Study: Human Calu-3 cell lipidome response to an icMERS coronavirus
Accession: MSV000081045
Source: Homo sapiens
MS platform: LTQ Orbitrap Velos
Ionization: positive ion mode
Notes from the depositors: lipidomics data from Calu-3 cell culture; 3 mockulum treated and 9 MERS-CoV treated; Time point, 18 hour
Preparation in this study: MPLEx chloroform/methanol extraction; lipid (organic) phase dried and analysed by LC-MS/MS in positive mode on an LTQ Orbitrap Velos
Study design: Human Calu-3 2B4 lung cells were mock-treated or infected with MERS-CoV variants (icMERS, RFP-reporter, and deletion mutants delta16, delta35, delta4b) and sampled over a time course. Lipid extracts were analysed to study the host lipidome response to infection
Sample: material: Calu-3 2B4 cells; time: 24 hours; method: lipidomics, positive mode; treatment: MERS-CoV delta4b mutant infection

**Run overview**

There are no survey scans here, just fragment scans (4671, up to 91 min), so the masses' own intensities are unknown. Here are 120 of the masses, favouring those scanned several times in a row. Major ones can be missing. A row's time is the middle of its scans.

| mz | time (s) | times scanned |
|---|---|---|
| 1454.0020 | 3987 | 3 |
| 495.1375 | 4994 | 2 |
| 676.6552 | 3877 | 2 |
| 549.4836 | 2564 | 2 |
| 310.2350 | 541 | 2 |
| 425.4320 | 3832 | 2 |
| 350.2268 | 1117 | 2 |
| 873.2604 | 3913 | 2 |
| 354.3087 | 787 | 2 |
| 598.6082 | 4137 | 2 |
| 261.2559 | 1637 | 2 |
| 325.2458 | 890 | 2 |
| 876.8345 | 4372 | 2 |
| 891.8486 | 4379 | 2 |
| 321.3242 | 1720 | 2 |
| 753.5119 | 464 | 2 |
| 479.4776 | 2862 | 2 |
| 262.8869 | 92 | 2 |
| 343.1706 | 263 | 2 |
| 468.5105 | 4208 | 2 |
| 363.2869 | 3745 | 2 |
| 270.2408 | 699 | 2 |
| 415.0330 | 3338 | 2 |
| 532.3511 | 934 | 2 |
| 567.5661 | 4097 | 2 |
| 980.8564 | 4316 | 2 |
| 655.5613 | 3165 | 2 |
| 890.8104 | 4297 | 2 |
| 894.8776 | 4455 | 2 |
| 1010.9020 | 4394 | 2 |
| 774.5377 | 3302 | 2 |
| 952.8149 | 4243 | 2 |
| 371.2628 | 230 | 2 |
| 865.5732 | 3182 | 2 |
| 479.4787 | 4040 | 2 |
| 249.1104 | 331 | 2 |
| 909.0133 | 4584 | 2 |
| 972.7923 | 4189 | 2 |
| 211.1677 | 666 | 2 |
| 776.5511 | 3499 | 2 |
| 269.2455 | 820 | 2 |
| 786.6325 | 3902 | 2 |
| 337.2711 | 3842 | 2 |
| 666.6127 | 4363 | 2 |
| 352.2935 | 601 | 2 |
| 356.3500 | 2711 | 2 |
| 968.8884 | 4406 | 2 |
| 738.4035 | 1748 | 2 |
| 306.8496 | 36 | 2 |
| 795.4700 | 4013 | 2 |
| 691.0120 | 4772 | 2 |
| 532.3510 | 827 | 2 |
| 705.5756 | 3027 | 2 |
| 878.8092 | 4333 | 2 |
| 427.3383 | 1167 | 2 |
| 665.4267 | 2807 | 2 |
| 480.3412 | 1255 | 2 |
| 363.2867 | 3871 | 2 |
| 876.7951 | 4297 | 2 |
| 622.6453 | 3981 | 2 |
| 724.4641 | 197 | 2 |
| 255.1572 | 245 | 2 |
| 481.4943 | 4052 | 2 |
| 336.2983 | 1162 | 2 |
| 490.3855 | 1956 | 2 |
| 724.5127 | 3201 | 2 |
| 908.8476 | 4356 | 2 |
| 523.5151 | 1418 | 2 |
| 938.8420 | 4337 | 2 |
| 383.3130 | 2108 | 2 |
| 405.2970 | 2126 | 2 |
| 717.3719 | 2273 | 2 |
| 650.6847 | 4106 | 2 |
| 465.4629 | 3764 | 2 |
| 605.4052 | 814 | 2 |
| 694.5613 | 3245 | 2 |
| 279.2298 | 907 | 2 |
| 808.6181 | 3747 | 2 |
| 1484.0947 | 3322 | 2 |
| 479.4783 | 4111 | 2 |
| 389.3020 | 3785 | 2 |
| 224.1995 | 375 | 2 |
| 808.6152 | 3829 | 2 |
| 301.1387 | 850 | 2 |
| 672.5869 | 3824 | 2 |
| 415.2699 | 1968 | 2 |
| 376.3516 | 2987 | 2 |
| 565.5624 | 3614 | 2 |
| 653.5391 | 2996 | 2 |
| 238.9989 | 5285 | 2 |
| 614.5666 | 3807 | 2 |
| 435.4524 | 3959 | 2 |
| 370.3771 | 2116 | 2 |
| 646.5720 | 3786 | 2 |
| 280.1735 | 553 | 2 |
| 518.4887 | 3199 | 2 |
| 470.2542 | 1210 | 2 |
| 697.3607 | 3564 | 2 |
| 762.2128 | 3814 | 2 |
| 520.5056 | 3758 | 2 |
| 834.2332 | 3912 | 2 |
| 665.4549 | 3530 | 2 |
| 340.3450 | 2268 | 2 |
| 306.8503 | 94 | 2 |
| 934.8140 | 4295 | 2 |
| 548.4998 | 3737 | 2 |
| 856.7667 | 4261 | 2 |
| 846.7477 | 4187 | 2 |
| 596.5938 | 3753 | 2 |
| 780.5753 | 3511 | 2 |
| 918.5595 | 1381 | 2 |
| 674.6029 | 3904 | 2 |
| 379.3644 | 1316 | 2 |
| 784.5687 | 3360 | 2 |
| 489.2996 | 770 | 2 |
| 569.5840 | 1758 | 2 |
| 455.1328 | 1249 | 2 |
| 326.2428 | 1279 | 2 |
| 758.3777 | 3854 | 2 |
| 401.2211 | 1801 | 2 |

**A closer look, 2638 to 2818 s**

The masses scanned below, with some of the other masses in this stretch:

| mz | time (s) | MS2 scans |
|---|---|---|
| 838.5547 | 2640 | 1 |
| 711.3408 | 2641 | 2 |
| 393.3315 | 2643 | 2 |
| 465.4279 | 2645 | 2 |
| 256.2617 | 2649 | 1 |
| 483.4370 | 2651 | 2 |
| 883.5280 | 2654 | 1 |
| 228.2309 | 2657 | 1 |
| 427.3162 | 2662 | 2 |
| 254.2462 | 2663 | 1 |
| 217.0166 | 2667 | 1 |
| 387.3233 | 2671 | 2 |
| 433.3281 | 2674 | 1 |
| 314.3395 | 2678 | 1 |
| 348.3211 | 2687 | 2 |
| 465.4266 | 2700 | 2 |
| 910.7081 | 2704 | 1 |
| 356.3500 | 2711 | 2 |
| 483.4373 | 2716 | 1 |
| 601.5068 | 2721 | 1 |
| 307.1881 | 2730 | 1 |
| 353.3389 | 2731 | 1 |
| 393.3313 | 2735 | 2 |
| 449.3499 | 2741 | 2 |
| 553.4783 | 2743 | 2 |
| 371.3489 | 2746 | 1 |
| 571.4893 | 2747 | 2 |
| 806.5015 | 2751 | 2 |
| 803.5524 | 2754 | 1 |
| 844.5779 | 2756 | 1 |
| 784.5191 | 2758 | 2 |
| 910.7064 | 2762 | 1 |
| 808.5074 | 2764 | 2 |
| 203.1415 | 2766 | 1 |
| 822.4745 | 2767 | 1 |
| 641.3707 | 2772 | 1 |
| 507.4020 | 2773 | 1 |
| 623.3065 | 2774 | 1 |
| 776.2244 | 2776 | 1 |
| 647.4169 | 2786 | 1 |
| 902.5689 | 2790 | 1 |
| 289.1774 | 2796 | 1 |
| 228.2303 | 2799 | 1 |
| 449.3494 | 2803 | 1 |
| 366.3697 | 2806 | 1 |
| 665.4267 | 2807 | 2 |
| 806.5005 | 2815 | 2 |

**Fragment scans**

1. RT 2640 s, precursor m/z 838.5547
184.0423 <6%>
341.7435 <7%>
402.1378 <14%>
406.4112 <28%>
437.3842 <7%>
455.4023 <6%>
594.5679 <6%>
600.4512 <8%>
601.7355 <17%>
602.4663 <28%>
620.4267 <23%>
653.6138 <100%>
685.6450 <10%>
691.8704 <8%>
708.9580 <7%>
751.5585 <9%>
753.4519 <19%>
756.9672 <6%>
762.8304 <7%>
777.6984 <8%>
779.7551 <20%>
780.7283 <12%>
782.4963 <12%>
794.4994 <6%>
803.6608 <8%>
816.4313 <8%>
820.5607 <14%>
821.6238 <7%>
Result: Losses from the precursor: C4H8 to 782.4963. Ion formula probably C46H81NO10P+. A better scan would help confirm this.

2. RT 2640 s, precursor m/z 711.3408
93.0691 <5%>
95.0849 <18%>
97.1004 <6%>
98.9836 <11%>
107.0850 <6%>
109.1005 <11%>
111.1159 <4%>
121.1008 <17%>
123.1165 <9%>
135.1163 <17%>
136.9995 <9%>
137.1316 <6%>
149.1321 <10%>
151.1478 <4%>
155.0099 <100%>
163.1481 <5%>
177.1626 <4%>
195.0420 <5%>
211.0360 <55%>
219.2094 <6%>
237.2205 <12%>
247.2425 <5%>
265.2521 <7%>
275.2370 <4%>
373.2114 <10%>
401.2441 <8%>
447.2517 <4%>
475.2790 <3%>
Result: Low-mass fragments fit 149.1321 C11H17+, 135.1163 C10H15+, 121.1008 C9H13+, 109.1005 C8H13+, 95.0849 C7H11+.

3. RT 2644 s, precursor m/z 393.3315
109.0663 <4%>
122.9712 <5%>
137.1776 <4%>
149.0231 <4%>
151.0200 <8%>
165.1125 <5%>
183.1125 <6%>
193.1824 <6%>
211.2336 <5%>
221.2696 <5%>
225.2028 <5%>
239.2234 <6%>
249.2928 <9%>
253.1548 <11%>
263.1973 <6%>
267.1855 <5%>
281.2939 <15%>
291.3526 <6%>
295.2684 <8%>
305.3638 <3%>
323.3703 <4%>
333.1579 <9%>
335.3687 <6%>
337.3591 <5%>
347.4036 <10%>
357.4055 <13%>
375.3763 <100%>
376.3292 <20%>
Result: Ion formula probably C25H45O3+. A better scan would help confirm this. Some main peaks are unassigned, so the spectrum may be mixed.

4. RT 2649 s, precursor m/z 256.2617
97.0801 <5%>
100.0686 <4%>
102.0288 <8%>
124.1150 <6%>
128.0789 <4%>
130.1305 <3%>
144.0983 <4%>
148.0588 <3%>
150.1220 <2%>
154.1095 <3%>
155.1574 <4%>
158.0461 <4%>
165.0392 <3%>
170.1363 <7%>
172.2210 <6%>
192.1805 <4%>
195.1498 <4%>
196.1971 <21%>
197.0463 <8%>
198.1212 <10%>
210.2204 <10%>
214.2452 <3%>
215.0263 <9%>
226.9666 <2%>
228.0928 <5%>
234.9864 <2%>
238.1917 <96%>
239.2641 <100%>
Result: Losses from the precursor: C2H6O to 210.2204. Ion formula probably C16H34NO+. Some main peaks are unassigned, so the spectrum may be mixed.

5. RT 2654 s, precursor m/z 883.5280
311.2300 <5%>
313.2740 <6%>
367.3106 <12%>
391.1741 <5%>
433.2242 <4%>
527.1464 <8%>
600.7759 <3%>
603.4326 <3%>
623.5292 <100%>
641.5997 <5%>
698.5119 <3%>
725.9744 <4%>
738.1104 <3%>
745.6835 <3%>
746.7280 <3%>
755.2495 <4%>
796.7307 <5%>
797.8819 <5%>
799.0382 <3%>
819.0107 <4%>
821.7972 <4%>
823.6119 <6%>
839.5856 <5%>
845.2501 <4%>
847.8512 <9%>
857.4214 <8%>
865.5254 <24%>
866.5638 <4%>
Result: Tentatively the lipid PI 38:6 (C47H79O13P, [M+H]+). Another ion of the same compound would help confirm this.

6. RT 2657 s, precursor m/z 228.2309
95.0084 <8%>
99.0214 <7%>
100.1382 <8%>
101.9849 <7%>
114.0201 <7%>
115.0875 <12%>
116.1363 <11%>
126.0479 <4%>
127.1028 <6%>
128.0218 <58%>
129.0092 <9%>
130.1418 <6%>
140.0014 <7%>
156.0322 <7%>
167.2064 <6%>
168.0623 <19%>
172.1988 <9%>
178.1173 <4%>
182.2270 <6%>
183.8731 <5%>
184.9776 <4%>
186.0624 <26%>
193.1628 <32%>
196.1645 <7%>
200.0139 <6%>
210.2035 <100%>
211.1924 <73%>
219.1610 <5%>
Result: Ion formula probably C14H30NO+. A better scan would help confirm this. Some main peaks are unassigned, so the spectrum may be mixed.

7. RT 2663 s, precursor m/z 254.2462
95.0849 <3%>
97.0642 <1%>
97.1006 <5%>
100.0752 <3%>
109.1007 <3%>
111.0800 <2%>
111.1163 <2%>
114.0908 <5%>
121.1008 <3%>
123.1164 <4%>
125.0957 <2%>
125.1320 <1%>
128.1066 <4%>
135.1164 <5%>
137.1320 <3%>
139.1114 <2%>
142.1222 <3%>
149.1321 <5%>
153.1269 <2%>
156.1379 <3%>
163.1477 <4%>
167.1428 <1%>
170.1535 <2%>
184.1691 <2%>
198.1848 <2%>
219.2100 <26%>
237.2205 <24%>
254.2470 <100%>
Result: Losses from the precursor: NH3 to 237.2205, H2O + NH3 to 219.2100. Fragment formulas: 237.2205 C16H29O+, 219.2100 C16H27+, 135.1164 C10H15+, 114.0908 C6H12NO+. Tentatively the lipid FA 16:1 amide (C16H31NO, [M+H]+).

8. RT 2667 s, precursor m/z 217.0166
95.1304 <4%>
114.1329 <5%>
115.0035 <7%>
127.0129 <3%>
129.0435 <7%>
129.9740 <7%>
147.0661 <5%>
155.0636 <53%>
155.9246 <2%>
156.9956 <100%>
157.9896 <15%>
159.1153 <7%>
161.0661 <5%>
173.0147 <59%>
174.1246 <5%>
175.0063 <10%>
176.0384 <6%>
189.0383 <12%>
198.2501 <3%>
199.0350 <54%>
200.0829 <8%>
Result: Losses from the precursor: C2H4O2 to 156.9956.

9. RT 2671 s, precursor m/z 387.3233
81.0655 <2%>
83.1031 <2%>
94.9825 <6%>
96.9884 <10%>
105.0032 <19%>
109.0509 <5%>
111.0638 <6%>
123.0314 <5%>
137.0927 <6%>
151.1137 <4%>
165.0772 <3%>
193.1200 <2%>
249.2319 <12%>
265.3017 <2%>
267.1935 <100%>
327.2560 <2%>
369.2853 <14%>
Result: Ion formula C26H43O2+; adduct and structure open. A better scan would help confirm this. Some main peaks are unassigned, so the spectrum may be mixed.

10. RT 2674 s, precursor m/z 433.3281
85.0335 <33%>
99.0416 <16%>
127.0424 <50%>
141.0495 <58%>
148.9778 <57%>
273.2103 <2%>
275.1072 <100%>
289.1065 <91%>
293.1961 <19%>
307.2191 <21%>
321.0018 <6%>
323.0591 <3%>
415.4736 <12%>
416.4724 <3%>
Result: Ion formula probably C27H45O4+. A better scan would help confirm this. Some main peaks are unassigned, so the spectrum may be mixed.

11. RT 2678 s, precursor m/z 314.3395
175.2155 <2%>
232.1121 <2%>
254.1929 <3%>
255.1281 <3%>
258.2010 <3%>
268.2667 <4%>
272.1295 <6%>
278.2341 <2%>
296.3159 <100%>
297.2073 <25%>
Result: Ion formula probably C20H44NO+. A better scan would help confirm this.

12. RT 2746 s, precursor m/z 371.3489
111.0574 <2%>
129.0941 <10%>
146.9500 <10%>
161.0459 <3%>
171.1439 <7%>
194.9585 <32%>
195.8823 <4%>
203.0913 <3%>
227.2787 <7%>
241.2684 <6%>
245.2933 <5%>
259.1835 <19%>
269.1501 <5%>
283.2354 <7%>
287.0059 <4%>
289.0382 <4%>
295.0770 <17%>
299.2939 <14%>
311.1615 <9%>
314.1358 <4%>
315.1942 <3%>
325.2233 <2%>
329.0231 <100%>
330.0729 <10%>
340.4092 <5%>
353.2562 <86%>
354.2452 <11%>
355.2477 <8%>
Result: Ion formula probably C23H47O3+. A better scan would help confirm this. Some main peaks are unassigned, so the spectrum may be mixed.

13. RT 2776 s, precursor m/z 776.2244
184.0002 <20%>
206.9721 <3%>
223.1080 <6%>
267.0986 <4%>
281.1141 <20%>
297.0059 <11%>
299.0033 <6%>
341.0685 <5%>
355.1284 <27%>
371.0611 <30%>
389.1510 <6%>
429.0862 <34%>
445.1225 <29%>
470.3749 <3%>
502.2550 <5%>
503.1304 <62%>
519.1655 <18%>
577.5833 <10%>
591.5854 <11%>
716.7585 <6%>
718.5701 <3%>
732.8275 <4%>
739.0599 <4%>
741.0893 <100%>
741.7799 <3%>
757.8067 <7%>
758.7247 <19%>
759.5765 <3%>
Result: Reads as siloxane background ion. A better scan would help confirm this.

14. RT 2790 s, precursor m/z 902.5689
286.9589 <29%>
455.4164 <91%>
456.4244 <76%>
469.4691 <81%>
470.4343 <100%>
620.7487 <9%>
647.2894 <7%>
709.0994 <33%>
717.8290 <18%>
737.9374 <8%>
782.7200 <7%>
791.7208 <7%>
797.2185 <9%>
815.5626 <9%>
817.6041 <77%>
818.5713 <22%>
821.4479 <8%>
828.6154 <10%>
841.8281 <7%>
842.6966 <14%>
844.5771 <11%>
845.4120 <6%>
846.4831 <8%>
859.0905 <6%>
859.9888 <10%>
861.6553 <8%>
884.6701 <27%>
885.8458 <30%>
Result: Ion formula probably C47H85NO13P+.

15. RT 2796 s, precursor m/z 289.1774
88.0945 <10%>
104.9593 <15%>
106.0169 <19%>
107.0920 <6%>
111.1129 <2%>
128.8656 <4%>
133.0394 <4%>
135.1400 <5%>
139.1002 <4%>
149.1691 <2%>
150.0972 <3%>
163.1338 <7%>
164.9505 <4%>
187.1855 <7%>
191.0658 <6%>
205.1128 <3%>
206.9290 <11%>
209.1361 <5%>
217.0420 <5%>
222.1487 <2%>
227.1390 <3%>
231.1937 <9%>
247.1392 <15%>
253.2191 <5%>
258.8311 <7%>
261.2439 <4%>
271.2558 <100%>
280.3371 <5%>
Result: Ion formula probably C18H25O3+. A better scan would help confirm this. Some main peaks are unassigned, so the spectrum may be mixed.

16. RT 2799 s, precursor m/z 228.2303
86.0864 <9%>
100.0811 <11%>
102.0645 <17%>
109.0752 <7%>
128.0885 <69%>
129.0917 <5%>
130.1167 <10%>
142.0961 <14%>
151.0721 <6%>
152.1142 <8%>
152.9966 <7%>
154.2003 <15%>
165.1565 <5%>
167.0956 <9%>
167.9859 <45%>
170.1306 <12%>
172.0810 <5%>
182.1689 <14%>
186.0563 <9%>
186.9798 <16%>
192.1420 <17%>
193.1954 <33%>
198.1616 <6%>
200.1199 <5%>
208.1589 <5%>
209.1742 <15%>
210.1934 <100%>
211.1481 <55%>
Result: Losses from the precursor: H2O + NH3 to 193.1954. Ion formula probably C14H30NO+. Some main peaks are unassigned, so the spectrum may be mixed.

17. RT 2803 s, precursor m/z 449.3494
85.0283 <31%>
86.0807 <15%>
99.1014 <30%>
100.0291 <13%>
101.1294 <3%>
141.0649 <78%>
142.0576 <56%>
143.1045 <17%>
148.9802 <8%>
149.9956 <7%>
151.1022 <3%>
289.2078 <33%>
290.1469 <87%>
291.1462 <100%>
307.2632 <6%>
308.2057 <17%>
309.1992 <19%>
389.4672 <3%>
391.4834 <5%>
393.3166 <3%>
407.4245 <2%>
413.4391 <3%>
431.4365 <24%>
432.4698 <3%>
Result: Low-mass fragments fit 141.0649 C6H9N2O2+, 85.0283 C4H5O2+.

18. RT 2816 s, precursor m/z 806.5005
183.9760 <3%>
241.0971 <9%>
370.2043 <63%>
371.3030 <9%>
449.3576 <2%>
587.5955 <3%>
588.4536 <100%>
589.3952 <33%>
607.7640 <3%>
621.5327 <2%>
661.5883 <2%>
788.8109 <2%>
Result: Likely formula C48H69N3O6 ([M+Na]+, ion C48H69N3NaO6+). Class: Benzene and substituted derivatives. A better scan would help confirm this.

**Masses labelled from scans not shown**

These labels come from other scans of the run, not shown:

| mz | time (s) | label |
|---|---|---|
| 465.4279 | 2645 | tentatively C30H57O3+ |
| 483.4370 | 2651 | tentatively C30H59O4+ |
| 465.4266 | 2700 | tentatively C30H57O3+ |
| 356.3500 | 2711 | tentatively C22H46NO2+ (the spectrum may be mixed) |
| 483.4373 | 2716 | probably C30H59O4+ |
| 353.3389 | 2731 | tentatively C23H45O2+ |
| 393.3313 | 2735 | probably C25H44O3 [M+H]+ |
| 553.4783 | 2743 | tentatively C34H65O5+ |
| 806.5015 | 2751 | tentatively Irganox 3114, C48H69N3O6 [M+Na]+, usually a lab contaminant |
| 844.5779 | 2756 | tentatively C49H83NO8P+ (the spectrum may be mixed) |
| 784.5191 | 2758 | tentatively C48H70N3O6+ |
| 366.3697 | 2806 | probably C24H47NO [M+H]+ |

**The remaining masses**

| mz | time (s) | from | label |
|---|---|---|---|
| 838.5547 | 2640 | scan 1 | tentatively C46H81NO10P+ |
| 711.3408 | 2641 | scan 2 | no label |
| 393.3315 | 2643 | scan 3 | tentatively C25H45O3+ (the spectrum may be mixed) |
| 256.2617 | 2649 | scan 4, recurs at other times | tentatively C16H34NO+ (the spectrum may be mixed) (perhaps background, or a peak's tail) |
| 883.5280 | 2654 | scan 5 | tentatively PI 38:6, C47H79O13P [M+H]+ |
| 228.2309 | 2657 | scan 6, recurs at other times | tentatively C14H30NO+ (the spectrum may be mixed) (perhaps background, or a peak's tail) |
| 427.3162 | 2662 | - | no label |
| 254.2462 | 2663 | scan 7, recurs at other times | tentatively FA 16:1 amide, C16H31NO [M+H]+ (perhaps background, or a peak's tail) |
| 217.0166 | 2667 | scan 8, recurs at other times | no label (perhaps background, or a peak's tail) |
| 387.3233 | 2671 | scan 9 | probably C26H43O2+ (the spectrum may be mixed) |
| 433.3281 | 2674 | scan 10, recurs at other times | tentatively C27H45O4+ (the spectrum may be mixed) (perhaps background, or a peak's tail) |
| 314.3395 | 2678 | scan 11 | tentatively C20H44NO+ |
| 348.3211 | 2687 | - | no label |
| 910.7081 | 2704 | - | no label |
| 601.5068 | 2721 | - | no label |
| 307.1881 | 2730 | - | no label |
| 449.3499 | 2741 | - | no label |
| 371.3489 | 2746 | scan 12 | tentatively C23H47O3+ (the spectrum may be mixed) |
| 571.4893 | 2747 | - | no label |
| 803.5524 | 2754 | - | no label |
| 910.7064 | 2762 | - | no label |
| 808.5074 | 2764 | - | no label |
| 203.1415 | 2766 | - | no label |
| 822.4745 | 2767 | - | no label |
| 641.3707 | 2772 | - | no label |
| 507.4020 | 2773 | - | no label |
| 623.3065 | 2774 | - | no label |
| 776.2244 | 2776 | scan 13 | probably a siloxane background ion |
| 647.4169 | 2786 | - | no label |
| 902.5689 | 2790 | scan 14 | tentatively C47H85NO13P+ |
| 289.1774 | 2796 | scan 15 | tentatively C18H25O3+ (the spectrum may be mixed) |
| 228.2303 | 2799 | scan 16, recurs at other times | tentatively C14H30NO+ (the spectrum may be mixed) (perhaps background, or a peak's tail) |
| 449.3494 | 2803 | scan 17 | no label |
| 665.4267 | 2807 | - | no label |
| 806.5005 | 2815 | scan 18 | probably C48H69N3O6 [M+Na]+ |